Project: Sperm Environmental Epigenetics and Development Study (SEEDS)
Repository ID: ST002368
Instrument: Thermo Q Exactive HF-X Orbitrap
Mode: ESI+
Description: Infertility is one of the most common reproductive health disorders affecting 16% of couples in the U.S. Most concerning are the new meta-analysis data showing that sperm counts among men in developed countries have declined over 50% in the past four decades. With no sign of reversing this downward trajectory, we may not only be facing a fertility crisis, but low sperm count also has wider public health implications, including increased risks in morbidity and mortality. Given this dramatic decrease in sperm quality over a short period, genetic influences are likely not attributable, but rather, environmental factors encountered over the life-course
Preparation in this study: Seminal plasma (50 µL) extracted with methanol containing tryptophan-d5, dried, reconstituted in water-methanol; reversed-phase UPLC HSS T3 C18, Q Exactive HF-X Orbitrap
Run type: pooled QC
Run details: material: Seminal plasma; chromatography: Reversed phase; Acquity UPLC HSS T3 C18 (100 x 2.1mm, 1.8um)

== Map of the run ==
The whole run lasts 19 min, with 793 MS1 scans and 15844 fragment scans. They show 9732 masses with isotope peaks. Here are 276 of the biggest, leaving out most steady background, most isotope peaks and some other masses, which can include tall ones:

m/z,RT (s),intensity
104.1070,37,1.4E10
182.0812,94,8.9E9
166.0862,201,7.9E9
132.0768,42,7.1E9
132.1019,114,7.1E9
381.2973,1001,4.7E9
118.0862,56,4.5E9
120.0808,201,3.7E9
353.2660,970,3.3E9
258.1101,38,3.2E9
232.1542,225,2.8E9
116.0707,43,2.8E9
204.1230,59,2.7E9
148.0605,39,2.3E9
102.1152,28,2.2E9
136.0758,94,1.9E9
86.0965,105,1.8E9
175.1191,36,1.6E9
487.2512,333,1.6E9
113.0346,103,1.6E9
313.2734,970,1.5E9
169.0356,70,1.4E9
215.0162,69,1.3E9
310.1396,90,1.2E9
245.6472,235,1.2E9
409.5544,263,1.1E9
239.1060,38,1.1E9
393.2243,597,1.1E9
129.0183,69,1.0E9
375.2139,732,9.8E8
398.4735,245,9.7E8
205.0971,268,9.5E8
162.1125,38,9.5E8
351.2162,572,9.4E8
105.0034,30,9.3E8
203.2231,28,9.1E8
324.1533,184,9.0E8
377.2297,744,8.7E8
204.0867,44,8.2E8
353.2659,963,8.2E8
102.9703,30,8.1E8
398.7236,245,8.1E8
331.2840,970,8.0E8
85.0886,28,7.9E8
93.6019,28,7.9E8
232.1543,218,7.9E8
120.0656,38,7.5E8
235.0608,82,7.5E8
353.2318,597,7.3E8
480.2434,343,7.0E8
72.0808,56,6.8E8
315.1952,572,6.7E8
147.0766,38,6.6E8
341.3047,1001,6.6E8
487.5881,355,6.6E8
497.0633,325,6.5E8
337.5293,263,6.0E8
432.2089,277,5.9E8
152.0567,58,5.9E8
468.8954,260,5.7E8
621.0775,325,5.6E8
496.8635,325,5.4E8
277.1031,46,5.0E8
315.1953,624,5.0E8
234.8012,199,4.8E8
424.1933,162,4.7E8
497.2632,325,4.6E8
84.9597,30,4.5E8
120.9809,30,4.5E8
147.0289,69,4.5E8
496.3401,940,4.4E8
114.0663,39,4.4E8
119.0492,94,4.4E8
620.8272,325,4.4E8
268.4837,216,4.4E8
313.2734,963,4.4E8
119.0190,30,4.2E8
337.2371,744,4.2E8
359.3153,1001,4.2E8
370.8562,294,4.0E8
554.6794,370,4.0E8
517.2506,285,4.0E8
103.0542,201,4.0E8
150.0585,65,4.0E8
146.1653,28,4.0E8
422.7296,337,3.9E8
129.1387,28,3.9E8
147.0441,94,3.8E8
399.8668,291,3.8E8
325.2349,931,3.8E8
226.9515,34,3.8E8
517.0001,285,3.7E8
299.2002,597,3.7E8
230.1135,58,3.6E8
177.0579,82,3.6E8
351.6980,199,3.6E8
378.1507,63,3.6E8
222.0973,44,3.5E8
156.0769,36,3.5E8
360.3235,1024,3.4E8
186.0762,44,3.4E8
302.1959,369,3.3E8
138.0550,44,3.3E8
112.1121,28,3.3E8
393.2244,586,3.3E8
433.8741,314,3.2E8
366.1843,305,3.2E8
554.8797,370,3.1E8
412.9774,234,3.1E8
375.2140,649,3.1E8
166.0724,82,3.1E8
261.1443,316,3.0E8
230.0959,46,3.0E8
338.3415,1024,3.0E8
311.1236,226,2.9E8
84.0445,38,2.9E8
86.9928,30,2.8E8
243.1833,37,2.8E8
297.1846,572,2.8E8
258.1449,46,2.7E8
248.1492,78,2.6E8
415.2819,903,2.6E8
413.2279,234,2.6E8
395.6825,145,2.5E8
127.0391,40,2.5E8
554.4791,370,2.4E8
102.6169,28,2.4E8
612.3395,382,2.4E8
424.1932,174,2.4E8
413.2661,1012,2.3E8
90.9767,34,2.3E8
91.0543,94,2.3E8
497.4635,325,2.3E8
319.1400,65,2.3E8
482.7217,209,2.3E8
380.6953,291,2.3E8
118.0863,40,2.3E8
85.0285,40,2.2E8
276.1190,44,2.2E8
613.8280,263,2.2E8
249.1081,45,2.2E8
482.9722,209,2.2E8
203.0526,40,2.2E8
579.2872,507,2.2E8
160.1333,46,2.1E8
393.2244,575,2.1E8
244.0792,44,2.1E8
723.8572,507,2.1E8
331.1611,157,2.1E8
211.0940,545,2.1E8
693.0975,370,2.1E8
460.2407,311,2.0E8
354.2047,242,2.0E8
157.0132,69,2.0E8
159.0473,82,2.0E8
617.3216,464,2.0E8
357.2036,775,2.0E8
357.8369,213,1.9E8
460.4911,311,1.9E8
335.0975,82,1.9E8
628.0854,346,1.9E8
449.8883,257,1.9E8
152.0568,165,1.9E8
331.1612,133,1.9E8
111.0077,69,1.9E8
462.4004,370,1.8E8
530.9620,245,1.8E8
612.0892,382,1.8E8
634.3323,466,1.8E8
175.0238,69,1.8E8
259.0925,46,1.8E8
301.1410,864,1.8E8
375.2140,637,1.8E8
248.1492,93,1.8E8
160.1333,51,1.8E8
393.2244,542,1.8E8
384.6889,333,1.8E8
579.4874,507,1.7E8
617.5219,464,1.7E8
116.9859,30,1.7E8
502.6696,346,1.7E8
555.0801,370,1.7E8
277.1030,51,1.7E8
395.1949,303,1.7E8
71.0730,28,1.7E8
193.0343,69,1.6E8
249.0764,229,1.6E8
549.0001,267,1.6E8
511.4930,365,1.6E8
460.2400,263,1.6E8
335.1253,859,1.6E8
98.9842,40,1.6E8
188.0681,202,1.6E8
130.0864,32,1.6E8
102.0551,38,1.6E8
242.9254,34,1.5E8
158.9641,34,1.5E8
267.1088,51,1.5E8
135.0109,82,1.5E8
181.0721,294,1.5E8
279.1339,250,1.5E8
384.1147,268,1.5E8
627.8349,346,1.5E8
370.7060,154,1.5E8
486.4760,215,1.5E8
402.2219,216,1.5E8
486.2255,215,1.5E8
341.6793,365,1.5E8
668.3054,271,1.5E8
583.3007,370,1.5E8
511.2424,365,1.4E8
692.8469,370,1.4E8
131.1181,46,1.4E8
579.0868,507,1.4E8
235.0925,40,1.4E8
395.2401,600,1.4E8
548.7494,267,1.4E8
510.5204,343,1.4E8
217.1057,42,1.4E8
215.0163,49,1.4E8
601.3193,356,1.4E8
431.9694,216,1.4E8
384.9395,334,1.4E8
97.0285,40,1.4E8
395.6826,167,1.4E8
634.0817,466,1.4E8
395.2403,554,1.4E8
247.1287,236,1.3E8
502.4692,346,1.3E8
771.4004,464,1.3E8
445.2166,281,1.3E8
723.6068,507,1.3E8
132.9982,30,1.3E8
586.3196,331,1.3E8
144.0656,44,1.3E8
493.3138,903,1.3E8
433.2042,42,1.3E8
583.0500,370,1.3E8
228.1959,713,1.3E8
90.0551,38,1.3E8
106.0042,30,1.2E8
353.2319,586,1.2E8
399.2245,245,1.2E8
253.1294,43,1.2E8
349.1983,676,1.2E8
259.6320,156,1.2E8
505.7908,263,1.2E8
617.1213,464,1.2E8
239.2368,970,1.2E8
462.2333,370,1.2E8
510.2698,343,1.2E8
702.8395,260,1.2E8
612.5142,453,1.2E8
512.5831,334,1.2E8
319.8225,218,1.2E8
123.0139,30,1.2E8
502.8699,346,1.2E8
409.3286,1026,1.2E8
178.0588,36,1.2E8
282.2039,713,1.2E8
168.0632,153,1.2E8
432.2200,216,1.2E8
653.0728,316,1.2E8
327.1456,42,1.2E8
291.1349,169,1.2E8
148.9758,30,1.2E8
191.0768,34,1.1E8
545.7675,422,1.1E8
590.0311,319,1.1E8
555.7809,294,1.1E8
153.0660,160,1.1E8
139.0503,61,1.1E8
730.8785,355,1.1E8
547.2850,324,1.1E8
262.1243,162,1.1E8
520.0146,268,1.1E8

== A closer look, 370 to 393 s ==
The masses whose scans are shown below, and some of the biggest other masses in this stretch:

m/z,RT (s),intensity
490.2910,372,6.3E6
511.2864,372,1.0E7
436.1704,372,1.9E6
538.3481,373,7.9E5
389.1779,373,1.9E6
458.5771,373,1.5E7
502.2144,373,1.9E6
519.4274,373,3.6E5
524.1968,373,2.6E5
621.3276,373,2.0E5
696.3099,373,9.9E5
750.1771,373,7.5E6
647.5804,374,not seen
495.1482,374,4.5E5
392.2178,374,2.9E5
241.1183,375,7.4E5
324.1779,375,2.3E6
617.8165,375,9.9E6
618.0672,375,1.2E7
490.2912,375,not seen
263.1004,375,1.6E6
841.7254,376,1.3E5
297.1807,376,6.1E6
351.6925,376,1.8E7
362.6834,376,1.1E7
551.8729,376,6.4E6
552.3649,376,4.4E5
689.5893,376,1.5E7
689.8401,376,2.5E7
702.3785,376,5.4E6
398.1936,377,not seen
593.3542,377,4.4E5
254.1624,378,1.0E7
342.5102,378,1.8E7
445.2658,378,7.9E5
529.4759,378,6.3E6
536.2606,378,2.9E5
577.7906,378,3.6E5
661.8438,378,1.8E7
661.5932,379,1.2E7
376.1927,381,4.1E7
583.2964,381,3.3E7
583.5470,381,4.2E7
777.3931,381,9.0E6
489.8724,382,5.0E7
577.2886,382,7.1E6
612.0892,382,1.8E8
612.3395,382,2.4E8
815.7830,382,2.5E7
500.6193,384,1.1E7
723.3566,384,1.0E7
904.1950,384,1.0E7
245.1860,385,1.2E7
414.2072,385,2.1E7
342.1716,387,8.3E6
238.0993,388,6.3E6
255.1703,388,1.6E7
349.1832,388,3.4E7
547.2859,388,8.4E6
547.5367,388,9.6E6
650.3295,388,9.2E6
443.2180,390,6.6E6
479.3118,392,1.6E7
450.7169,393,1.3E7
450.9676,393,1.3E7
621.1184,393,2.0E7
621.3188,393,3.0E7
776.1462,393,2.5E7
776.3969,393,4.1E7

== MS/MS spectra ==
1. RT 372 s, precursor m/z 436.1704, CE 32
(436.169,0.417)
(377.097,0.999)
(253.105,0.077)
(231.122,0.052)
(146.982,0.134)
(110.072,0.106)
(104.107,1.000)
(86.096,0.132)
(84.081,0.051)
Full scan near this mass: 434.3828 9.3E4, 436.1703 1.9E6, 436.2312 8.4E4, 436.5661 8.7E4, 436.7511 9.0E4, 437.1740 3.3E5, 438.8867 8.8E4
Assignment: A weak lead: LPC 8:1;O2, C16H32NO9P, [M+Na]+.
Annotated peaks:
  84.081 C5H10N+
  86.096 C5H12N+
  104.107 C5H14NO+
  146.982 C2H5NaO4P+
  231.122 C11H19O5+
  253.105 C11H18NaO5+
  377.097 C13H23NaO9P+
  436.169 C16H32NNaO9P+ (precursor)

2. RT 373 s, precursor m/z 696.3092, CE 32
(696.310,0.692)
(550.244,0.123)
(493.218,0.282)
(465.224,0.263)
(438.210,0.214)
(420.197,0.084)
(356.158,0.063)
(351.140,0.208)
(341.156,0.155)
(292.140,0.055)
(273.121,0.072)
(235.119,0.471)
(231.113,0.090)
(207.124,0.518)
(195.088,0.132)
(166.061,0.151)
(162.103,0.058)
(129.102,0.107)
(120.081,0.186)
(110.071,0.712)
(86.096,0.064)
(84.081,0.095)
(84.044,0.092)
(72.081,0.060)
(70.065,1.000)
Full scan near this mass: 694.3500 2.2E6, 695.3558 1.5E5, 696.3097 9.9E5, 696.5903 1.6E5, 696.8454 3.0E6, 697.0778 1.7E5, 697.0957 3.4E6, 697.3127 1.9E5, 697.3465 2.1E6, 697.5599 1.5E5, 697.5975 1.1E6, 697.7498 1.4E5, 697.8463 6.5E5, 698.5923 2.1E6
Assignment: Likely formula C32H41N9O9 ([M+H]+, ion C32H42N9O9+). Likely class: Polypeptides.
Annotated peaks:
  70.065 C4H8N+
  72.081 C4H10N+
  84.044 C4H6NO+
  84.081 C5H10N+
  86.096 C5H12N+
  110.071 C5H8N3+
  120.081 C8H10N+
  129.102 C6H13N2O+
  162.103 C9H12N3+
  166.061 C7H8N3O2+
  195.088 C8H11N4O2+
  207.124 C10H15N4O+
  231.113 C13H15N2O2+
  273.121 C11H13N8O+
  438.210 C18H28N7O6+
  696.310 C32H42N9O9+ (precursor)
Structure candidates for C32H41N9O9 [M+H]+, most likely first:
  NC(=O)CCC(NC(=O)CNC(=O)C(Cc1cnc[nH]1)NC(=O)C1CCCN1C(=O)C(Cc1ccccc1)NC(=O)C1CCC(=O)N1)C(=O)O (in silico) (21%)
  not listed (79%)

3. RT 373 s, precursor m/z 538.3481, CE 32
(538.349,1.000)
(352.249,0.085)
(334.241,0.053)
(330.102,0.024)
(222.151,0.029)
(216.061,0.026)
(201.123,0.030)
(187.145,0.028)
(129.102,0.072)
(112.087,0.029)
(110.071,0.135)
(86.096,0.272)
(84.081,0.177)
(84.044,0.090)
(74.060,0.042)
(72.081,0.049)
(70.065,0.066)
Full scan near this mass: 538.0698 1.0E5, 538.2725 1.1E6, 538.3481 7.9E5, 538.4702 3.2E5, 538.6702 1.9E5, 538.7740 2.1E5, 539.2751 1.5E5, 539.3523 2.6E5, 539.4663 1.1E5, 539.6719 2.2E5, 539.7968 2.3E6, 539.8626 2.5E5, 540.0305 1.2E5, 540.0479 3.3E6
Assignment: Best ion formula, uncertain: C28H48N3O7+. The spectrum may be mixed.
Annotated peaks:
  70.065 C4H8N+
  72.081 C4H10N+
  74.060 C3H8NO+
  84.044 C4H6NO+
  84.081 C5H10N+
  86.096 C5H12N+
  110.071 C5H8N3+
  112.087 C5H10N3+
  129.102 C6H13N2O+
  187.145 C9H19N2O2+
  201.123 C9H17N2O3+
  352.249 C20H34NO4+
  538.349 C28H48N3O7+ (precursor)

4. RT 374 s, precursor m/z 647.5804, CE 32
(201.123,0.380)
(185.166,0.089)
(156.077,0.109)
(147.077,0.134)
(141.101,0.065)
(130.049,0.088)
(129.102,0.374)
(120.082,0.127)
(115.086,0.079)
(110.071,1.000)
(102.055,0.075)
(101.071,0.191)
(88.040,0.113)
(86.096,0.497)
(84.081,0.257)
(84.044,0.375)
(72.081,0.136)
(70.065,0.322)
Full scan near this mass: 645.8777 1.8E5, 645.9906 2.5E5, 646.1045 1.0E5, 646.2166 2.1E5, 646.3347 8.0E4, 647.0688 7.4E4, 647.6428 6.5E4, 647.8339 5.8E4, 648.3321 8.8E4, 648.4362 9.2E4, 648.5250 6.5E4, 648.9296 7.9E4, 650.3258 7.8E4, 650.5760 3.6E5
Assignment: Low-mass fragments fit 147.077 C5H11N2O3+, 130.049 C5H8NO3+, 129.102 C6H13N2O+, 110.071 C5H8N3+, 102.055 C4H8NO2+, 101.071 C4H9N2O+, 88.040 C3H6NO2+, 86.096 C5H12N+, 84.081 C5H10N+, 84.044 C4H6NO+, 72.081 C4H10N+, 70.065 C4H8N+.

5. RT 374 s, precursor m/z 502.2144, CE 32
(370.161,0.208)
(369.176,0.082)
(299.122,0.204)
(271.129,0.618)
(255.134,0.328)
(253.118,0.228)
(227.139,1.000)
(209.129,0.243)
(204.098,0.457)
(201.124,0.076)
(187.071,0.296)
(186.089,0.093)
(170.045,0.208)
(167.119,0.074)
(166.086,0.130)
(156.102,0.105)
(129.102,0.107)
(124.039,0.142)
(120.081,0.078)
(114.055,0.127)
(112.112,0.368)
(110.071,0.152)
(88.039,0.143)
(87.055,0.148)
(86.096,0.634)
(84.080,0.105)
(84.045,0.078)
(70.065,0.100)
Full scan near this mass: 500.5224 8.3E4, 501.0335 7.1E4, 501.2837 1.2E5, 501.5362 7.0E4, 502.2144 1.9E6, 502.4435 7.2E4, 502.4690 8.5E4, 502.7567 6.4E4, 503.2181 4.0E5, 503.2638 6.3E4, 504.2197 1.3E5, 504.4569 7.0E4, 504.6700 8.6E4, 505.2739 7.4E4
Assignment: Likely formula C20H31N5O10 ([M+H]+, ion C20H32N5O10+).
Annotated peaks:
  70.065 C4H8N+
  84.045 C4H6NO+
  84.080 C5H10N+
  86.096 C5H12N+
  87.055 C3H7N2O+
  88.039 C3H6NO2+
  110.071 C5H8N3+
  112.112 C7H14N+
  114.055 C5H8NO2+
  120.081 C8H10N+
  124.039 C6H6NO2+
  129.102 C6H13N2O+
  156.102 C8H14NO2+
  166.086 C9H12NO2+
  167.119 C9H15N2O+
  170.045 C7H8NO4+
  187.071 C7H11N2O4+
  201.124 C9H17N2O3+
  204.098 C7H14N3O4+
  209.129 C11H17N2O2+
  227.139 C11H19N2O3+
  253.118 C12H17N2O4+
  255.134 C12H19N2O4+
  271.129 C12H19N2O5+
  369.176 C15H29O10+
  370.161 C16H24N3O7+

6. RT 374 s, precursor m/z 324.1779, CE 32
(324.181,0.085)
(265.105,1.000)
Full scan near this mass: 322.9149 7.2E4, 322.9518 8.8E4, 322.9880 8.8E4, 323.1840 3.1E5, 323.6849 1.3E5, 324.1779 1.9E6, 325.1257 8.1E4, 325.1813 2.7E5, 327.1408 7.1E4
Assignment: Probably CAR 8:1;O, C15H27NO5, as [M+Na]+.
Annotated peaks:
  265.105 C12H18NaO5+
  324.181 C15H27NNaO5+ (precursor)

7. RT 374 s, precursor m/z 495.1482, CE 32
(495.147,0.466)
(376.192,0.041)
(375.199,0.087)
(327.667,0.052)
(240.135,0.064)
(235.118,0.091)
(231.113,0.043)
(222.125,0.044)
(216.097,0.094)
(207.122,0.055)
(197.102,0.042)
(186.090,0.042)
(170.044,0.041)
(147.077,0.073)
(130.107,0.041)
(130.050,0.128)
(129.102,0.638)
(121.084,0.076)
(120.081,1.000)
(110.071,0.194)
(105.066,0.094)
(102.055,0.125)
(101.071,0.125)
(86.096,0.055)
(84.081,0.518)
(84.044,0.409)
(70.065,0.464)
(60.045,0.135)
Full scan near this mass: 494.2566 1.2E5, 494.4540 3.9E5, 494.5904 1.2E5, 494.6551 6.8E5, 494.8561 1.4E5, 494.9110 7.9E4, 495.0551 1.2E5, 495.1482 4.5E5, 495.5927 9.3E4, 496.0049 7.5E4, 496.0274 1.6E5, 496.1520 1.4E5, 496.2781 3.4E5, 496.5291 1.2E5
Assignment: Low-mass fragments fit 147.077 C5H11N2O3+, 130.050 C5H8NO3+, 129.102 C6H13N2O+, 120.081 C8H10N+, 110.071 C5H8N3+, 105.066 C3H9N2O2+, 102.055 C4H8NO2+, 101.071 C4H9N2O+, 86.096 C5H12N+, 84.081 C5H10N+, 84.044 C4H6NO+, 70.065 C4H8N+, 60.045 C2H6NO+. Candidate ion formulas, none certain: C22H24N4NaO8+, score 0.09. The spectrum may be mixed.

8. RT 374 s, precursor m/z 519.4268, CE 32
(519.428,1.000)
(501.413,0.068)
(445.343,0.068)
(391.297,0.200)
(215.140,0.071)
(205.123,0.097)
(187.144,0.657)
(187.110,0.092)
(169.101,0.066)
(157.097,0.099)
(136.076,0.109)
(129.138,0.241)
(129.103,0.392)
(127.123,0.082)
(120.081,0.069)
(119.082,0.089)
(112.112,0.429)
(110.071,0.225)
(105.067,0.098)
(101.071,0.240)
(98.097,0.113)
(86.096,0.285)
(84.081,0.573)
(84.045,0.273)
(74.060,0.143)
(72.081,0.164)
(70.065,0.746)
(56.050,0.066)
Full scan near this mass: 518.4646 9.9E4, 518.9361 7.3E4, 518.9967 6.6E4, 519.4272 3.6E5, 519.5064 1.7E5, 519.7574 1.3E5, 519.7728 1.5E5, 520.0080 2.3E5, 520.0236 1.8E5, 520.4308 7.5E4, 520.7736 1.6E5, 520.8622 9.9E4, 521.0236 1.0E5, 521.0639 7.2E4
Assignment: Candidate ion formulas, none certain: C30H55N4O3+, score 0.90. The first would be C30H54N4O3 as [M+H]+. Assuming C30H55N4O3+: fragment formulas: 445.343 C27H45N2O3+, 215.140 C10H19N2O3+, 205.123 C13H17O2+, 187.144 C9H19N2O2+, 169.101 C13H13+, 157.097 C7H13N2O2+, 136.076 C8H10NO+, 129.138 C7H17N2+, 129.103 C6H13N2O+, 127.123 C7H15N2+, 120.081 C8H10N+, 119.082 C4H11N2O2+, 112.112 C7H14N+, 110.071 C5H8N3+, 105.067 C3H9N2O2+, 101.071 C4H9N2O+, 98.097 C6H12N+, 86.096 C5H12N+, 84.081 C5H10N+, 84.045 C4H6NO+, 74.060 C3H8NO+, 72.081 C4H10N+, 70.065 C4H8N+, 56.050 C3H6N+. The spectrum may be mixed.

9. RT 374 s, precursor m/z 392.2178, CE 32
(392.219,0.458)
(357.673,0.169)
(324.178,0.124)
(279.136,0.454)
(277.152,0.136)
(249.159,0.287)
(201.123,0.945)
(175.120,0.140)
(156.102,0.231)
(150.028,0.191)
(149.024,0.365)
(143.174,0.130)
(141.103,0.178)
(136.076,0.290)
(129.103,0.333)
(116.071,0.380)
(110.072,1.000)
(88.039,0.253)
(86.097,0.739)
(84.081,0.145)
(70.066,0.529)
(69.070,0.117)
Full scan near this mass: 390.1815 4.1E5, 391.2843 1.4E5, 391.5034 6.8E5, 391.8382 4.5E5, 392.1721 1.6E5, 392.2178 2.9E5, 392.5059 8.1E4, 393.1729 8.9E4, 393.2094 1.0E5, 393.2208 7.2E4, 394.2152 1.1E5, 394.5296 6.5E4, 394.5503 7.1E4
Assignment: Likely formula C20H29N3O5 ([M+H]+, ion C20H30N3O5+).
Annotated peaks:
  69.070 C5H9+
  70.066 C4H8N+
  84.081 C5H10N+
  86.097 C5H12N+
  88.039 C3H6NO2+
  110.072 C5H8N3+
  116.071 C5H10NO2+
  129.103 C6H13N2O+
  136.076 C8H10NO+
  141.103 C7H13N2O+
  149.024 C8H5O3+
  156.102 C8H14NO2+
  201.123 C9H17N2O3+
  249.159 C14H21N2O2+
  279.136 C17H17N3O+•
  392.219 C20H30N3O5+ (precursor)

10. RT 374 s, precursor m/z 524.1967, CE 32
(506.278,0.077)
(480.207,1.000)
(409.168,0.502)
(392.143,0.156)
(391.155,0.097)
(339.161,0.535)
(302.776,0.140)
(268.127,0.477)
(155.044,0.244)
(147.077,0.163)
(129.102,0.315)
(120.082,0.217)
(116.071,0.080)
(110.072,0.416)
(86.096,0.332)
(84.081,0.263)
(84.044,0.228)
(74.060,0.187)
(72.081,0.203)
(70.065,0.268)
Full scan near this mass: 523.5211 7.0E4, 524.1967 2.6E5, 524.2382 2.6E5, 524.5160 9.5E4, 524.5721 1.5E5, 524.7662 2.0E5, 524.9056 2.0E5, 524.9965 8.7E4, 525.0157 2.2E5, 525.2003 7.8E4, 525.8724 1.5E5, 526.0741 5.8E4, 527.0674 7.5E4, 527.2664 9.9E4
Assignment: Comes out with scan 5, and the two masses fit one molecule, C20H31N5O10, as [M+H]+ there and [M+Na]+ here. So this ion is probably C20H31N5NaO10+.
Annotated peaks:
  70.065 C4H8N+
  72.081 C4H10N+
  74.060 C3H8NO+
  84.044 C4H6NO+
  84.081 C5H10N+
  86.096 C5H12N+
  110.072 C5H8N3+
  116.071 C5H10NO2+
  129.102 C6H13N2O+
  147.077 C5H11N2O3+
  268.127 C10H19N3NaO4+
  392.143 C16H23N3NaO7+
  409.168 C16H26N4NaO7+
  480.207 C19H31N5NaO8+

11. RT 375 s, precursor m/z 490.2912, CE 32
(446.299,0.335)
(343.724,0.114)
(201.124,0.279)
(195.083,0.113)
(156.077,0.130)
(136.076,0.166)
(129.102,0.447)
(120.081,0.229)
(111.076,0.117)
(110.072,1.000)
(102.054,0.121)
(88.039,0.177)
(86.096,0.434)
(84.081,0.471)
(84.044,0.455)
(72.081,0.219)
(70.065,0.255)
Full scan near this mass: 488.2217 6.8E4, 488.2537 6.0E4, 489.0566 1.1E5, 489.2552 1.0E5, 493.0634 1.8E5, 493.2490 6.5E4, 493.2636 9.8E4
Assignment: Low-mass fragments fit 156.077 C6H10N3O2+, 136.076 C8H10NO+, 129.102 C6H13N2O+, 120.081 C8H10N+, 86.096 C5H12N+, 84.081 C5H10N+, 84.044 C4H6NO+, 72.081 C4H10N+, 70.065 C4H8N+.

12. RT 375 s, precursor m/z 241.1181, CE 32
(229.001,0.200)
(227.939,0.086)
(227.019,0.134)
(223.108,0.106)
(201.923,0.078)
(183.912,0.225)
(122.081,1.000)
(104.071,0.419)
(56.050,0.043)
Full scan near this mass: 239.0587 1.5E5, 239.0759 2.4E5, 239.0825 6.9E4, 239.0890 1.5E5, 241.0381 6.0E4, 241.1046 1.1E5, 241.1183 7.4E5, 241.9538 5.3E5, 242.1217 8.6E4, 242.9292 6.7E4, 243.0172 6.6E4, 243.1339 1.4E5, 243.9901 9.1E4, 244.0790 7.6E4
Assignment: Tentatively 1-[1,3-dihydroxy-2-(hydroxymethyl)propan-2-yl]-3-phenylurea, O=C(Nc1ccccc1)NC(CO)(CO)CO (C11H16N2O4, [M+H]+). Likely class: Benzene and substituted derivatives.
Annotated peaks:
  56.050 C3H6N+
  104.071 C4H10NO2+
  122.081 C4H12NO3+
  223.108 C11H15N2O3+
Structure candidates for C11H16N2O4 [M+H]+, most likely first:
  1-[1,3-dihydroxy-2-(hydroxymethyl)propan-2-yl]-3-phenylurea, O=C(Nc1ccccc1)NC(CO)(CO)CO (56%)
  not listed (44%)

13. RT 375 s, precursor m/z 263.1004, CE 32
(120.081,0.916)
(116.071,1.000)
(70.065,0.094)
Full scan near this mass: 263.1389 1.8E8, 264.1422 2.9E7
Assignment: Tentatively 1-[1,3-dihydroxy-2-(hydroxymethyl)propan-2-yl]-3-phenylurea, O=C(Nc1ccccc1)NC(CO)(CO)CO (C11H16N2O4, [M+Na]+). Likely class: Benzene and substituted derivatives. This ion alone may not settle the call. The spectrum may be mixed.
Annotated peaks:
  70.065 C4H8N+
  116.071 C5H10NO2+
  120.081 C8H10N+

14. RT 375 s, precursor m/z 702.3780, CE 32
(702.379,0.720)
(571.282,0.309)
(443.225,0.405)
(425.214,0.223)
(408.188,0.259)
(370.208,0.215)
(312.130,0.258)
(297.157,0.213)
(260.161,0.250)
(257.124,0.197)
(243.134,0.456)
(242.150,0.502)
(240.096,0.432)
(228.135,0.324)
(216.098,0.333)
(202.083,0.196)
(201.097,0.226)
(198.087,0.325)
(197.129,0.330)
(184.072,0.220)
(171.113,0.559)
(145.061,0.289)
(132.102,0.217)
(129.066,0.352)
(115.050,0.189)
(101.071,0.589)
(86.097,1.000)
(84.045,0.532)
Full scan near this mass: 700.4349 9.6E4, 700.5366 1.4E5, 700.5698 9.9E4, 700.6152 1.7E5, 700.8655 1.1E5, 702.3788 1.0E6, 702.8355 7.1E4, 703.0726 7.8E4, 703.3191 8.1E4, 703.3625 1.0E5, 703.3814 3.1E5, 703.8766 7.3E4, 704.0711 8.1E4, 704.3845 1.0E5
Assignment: Likely formula C29H51N9O11 ([M+H]+, ion C29H52N9O11+).
Annotated peaks:
  84.045 C4H6NO+
  86.097 C5H12N+
  101.071 C4H9N2O+
  115.050 C4H7N2O2+
  129.066 C5H9N2O2+
  132.102 C6H14NO2+
  145.061 C5H9N2O3+
  171.113 C8H15N2O2+
  184.072 C7H10N3O3+
  197.129 C10H17N2O2+
  198.087 C8H12N3O3+
  216.098 C8H14N3O4+
  228.135 C10H18N3O3+
  240.096 C8H12N6O3+•
  242.150 C11H20N3O3+
  243.134 C11H19N2O4+
  260.161 C11H22N3O4+
  297.157 C14H17N8+
  571.282 C23H39N8O9+
  702.379 C29H52N9O11+ (precursor)

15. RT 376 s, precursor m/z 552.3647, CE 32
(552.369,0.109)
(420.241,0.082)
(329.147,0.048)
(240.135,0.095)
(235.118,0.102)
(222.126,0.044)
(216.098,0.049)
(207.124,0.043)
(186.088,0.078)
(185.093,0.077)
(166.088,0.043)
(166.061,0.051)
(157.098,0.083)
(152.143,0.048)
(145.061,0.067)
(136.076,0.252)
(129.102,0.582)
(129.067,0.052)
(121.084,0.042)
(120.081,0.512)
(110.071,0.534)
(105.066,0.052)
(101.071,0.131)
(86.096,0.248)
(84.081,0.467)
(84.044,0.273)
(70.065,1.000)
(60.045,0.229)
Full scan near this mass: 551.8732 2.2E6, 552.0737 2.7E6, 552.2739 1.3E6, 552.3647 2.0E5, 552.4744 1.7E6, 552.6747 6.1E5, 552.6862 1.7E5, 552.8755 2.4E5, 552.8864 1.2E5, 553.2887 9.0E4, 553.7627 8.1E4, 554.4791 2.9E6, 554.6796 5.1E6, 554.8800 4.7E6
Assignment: Candidate ion formulas, none certain: C29H50N3O7+, score 0.64. The first would be C29H49N3O7 as [M+H]+. Assuming C29H50N3O7+: peaks explained: 240.135 C11H18N3O3+, 235.118 C10H19O6+, 216.098 C8H14N3O4+, 186.088 C7H12N3O3+, 185.093 C8H13N2O3+, 166.061 C7H8N3O2+, 157.098 C7H13N2O2+, 152.143 C10H18N+, 145.061 C5H9N2O3+, 136.076 C8H10NO+, 129.102 C6H13N2O+, 129.067 C5H9N2O2+, 120.081 C8H10N+, 110.071 C5H8N3+, 105.066 C3H9N2O2+, 101.071 C4H9N2O+, 86.096 C5H12N+, 84.081 C5H10N+, 84.044 C4H6NO+, 70.065 C4H8N+, 60.045 C2H6NO+. The spectrum may be mixed.

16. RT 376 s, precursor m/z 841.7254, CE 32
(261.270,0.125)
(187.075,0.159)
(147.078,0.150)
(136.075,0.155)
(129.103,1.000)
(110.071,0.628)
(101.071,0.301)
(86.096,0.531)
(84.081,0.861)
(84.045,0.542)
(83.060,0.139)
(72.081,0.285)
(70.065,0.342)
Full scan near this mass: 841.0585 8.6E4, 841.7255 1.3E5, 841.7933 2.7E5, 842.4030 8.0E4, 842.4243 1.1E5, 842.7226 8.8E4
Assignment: Low-mass fragments fit 129.103 C6H13N2O+, 110.071 C5H8N3+, 101.071 C4H9N2O+, 86.096 C5H12N+, 84.081 C5H10N+, 84.045 C4H6NO+, 83.060 C4H7N2+, 72.081 C4H10N+, 70.065 C4H8N+. The spectrum may be mixed.

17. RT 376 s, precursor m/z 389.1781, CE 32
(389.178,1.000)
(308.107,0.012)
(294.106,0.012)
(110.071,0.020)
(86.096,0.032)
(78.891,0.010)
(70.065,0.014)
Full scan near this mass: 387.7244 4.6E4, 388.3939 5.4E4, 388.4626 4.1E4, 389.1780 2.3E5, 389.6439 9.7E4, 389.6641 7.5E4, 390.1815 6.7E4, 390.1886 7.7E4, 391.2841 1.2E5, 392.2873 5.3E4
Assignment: Best ion formula, uncertain: C14H25N6O7+. This ion alone may not settle the call.
Annotated peaks:
  70.065 C4H8N+
  86.096 C5H12N+
  110.071 C5H8N3+
  294.106 C8H16N5O7+
  308.107 C8H16N6O7+•
  389.178 C14H25N6O7+ (precursor)

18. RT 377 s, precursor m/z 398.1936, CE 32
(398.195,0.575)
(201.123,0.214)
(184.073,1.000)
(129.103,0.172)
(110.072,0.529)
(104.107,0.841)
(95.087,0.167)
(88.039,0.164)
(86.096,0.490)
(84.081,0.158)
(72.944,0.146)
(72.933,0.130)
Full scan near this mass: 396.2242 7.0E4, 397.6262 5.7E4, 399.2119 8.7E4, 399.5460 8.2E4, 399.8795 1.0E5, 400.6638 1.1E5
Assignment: A weak lead: LPC 8:1;O, C16H32NO8P, [M+H]+.
Annotated peaks:
  84.081 C5H10N+
  86.096 C5H12N+
  88.039 C3H6NO2+
  104.107 C5H14NO+
  184.073 C5H15NO4P+
  398.195 C16H33NO8P+ (precursor)

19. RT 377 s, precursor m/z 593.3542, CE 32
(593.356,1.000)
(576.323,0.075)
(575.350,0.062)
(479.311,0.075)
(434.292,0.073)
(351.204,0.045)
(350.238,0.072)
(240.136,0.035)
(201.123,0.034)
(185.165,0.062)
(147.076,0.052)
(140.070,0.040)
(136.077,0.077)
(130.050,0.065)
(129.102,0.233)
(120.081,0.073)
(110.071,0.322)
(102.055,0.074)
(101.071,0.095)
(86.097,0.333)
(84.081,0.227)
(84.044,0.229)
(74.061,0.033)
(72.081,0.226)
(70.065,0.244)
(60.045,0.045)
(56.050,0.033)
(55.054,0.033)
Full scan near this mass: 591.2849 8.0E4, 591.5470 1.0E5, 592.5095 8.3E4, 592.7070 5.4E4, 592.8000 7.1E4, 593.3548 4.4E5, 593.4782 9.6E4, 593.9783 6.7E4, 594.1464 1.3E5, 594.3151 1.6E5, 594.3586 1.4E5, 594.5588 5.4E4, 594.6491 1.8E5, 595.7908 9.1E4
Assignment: Candidate ion formulas, none certain: C30H49N4O8+, score 0.59. The first would be C30H48N4O8 as [M+H]+. Assuming C30H49N4O8+: fragment formulas: 479.311 C26H43N2O6+, 434.292 C25H40NO5+, 201.123 C9H17N2O3+, 185.165 C10H21N2O+, 147.076 C5H11N2O3+, 140.070 C7H10NO2+, 136.077 C8H10NO+, 130.050 C5H8NO3+, 129.102 C6H13N2O+, 120.081 C8H10N+, 110.071 C5H8N3+, 102.055 C4H8NO2+, 101.071 C4H9N2O+, 86.097 C5H12N+, 84.081 C5H10N+, 84.044 C4H6NO+, 74.061 C3H8NO+, 72.081 C4H10N+, 70.065 C4H8N+, 60.045 C2H6NO+, 56.050 C3H6N+, 55.054 C4H7+.

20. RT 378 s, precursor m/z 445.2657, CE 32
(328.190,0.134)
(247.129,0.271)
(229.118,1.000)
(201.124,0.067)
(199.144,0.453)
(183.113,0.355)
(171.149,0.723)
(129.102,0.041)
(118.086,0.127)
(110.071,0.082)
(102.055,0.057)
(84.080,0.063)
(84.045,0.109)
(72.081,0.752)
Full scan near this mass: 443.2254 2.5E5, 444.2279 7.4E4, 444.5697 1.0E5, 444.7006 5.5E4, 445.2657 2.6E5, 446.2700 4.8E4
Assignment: Likely formula C20H36N4O7 ([M+H]+, ion C20H37N4O7+). Likely class: Polypeptides.
Annotated peaks:
  72.081 C4H10N+
  84.045 C4H6NO+
  84.080 C5H10N+
  102.055 C4H8NO2+
  110.071 C5H8N3+
  118.086 C5H12NO2+
  129.102 C6H13N2O+
  171.149 C9H19N2O+
  183.113 C9H15N2O2+
  199.144 C10H19N2O2+
  201.124 C9H17N2O3+
  229.118 C10H17N2O4+
  247.129 C10H19N2O5+
  328.190 C18H24N4O2+•
Structure candidates for C20H36N4O7 [M+H]+, most likely first:
  CC(C)C(N)C(=O)NC(C(=O)NC(CCC(=O)O)C(=O)NC(C(=O)O)C(C)C)C(C)C (in silico) (19%)
  not listed (81%)

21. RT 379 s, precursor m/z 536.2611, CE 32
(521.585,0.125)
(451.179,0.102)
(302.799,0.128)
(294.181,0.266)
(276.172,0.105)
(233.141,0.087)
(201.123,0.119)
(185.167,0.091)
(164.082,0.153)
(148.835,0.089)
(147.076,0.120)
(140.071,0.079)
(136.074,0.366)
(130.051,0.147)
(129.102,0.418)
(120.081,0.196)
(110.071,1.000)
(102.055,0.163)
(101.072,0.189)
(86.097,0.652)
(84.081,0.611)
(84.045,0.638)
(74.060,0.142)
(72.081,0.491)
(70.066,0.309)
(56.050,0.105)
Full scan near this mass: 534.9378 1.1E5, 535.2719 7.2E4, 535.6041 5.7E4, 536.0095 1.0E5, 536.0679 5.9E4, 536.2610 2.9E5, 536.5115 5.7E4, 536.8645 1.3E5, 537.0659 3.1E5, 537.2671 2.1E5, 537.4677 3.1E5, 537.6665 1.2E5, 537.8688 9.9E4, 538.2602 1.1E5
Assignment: Low-mass fragments fit 147.076 C5H11N2O3+, 140.071 C7H10NO2+, 129.102 C6H13N2O+, 120.081 C8H10N+, 110.071 C5H8N3+, 102.055 C4H8NO2+, 101.072 C4H9N2O+, 86.097 C5H12N+, 84.081 C5H10N+, 84.045 C4H6NO+, 74.060 C3H8NO+, 72.081 C4H10N+, 70.066 C4H8N+, 56.050 C3H6N+. The spectrum may be mixed.

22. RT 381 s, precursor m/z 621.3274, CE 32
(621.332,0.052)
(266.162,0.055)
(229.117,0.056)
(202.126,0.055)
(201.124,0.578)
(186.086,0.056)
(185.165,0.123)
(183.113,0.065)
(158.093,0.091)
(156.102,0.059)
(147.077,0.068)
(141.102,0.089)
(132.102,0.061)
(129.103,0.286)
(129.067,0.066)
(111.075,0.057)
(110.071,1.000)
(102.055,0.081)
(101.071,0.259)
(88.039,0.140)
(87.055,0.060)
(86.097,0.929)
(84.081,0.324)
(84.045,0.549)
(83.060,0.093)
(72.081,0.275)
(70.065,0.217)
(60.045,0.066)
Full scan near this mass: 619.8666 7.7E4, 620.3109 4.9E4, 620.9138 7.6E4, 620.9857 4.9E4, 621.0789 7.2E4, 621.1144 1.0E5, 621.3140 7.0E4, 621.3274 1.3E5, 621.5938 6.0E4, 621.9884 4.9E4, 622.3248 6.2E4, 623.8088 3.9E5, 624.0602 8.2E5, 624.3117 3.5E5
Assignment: Low-mass fragments fit 158.093 C6H12N3O2+, 156.102 C8H14NO2+, 147.077 C5H11N2O3+, 141.102 C7H13N2O+, 132.102 C6H14NO2+, 129.103 C6H13N2O+, 110.071 C5H8N3+, 102.055 C4H8NO2+, 101.071 C4H9N2O+, 88.039 C3H6NO2+, 87.055 C3H7N2O+, 86.097 C5H12N+, 84.081 C5H10N+, 84.045 C4H6NO+, 83.060 C4H7N2+, 72.081 C4H10N+, 70.065 C4H8N+, 60.045 C2H6NO+. The spectrum may be mixed.

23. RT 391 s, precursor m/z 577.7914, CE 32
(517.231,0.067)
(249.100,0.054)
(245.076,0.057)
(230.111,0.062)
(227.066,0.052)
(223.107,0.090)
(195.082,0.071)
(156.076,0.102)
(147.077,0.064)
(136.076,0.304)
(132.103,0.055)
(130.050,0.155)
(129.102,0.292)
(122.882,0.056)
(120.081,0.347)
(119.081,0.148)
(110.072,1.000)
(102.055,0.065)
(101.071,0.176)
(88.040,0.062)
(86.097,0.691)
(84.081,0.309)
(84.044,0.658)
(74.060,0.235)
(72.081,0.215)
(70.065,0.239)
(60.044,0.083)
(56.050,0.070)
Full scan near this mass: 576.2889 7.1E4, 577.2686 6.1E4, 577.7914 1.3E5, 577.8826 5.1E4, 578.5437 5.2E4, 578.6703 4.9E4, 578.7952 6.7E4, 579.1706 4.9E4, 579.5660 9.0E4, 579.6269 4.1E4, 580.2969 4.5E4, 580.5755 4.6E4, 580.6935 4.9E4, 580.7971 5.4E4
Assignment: Low-mass fragments fit 147.077 C5H11N2O3+, 136.076 C8H10NO+, 130.050 C5H8NO3+, 129.102 C6H13N2O+, 120.081 C8H10N+, 119.081 C4H11N2O2+, 110.072 C5H8N3+, 102.055 C4H8NO2+, 101.071 C4H9N2O+, 88.040 C3H6NO2+, 86.097 C5H12N+, 84.081 C5H10N+, 84.044 C4H6NO+, 74.060 C3H8NO+, 72.081 C4H10N+, 70.065 C4H8N+, 60.044 C2H6NO+, 56.050 C3H6N+.

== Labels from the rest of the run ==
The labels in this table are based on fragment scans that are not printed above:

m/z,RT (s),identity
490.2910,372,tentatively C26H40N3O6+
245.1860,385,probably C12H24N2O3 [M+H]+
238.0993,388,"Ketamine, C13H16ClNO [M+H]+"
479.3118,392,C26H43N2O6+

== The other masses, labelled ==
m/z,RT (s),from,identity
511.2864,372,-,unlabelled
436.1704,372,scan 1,"tentatively LPC 8:1;O2, C16H32NO9P [M+Na]+"
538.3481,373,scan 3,tentatively C28H48N3O7+ (the spectrum may be mixed)
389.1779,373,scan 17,tentatively C14H25N6O7+
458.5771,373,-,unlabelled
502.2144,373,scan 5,probably C20H31N5O10 [M+H]+
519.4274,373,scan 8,unlabelled
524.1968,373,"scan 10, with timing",probably [M+Na]+ of the molecule that gives 502.2144 (C20H31N5O10)
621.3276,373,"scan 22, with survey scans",probably an isotope peak of 620.8269
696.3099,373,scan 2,probably C32H41N9O9 [M+H]+
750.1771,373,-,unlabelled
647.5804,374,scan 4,unlabelled
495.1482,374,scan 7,unlabelled
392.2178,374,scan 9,probably C20H29N3O5 [M+H]+
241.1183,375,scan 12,"tentatively 1-[1,3-dihydroxy-2-(hydroxymethyl)propan-2-yl]-3-phenylurea, C11H16N2O4 [M+H]+"
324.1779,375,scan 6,"likely CAR 8:1;O, C15H27NO5 [M+Na]+"
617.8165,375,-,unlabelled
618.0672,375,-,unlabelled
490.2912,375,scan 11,unlabelled
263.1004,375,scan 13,"tentatively 1-[1,3-dihydroxy-2-(hydroxymethyl)propan-2-yl]-3-phenylurea, C11H16N2O4 [M+Na]+ (the spectrum may be mixed)"
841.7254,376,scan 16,unlabelled
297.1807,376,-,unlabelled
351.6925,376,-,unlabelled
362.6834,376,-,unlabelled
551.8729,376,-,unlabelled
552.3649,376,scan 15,unlabelled
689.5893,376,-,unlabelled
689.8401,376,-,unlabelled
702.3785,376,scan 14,probably C29H51N9O11 [M+H]+
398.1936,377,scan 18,"tentatively LPC 8:1;O, C16H32NO8P [M+H]+ (not in the survey scan, so doubtful)"
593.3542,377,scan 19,unlabelled
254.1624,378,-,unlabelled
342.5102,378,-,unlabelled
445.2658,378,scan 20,probably C20H36N4O7 [M+H]+
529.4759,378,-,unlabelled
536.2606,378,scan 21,unlabelled
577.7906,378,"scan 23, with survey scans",probably an isotope peak of 577.4579
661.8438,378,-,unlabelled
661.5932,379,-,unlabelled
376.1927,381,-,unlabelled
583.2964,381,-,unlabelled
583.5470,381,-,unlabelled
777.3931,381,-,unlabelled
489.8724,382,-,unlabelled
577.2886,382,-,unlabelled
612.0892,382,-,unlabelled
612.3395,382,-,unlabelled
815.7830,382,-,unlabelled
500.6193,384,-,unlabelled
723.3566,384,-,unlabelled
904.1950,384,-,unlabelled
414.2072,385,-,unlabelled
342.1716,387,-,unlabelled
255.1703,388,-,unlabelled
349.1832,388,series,"likely a PEG-type polymer or detergent, one of a series with steps of C2H4O"
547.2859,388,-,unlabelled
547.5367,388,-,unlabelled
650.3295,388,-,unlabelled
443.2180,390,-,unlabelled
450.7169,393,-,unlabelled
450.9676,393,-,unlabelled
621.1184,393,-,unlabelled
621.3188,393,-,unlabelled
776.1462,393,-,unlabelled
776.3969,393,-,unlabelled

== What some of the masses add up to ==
- At 373 s, 2 masses probably come from one molecule, C20H31N5O10: 502.2144 [M+H]+ and 524.1968 [M+Na]+.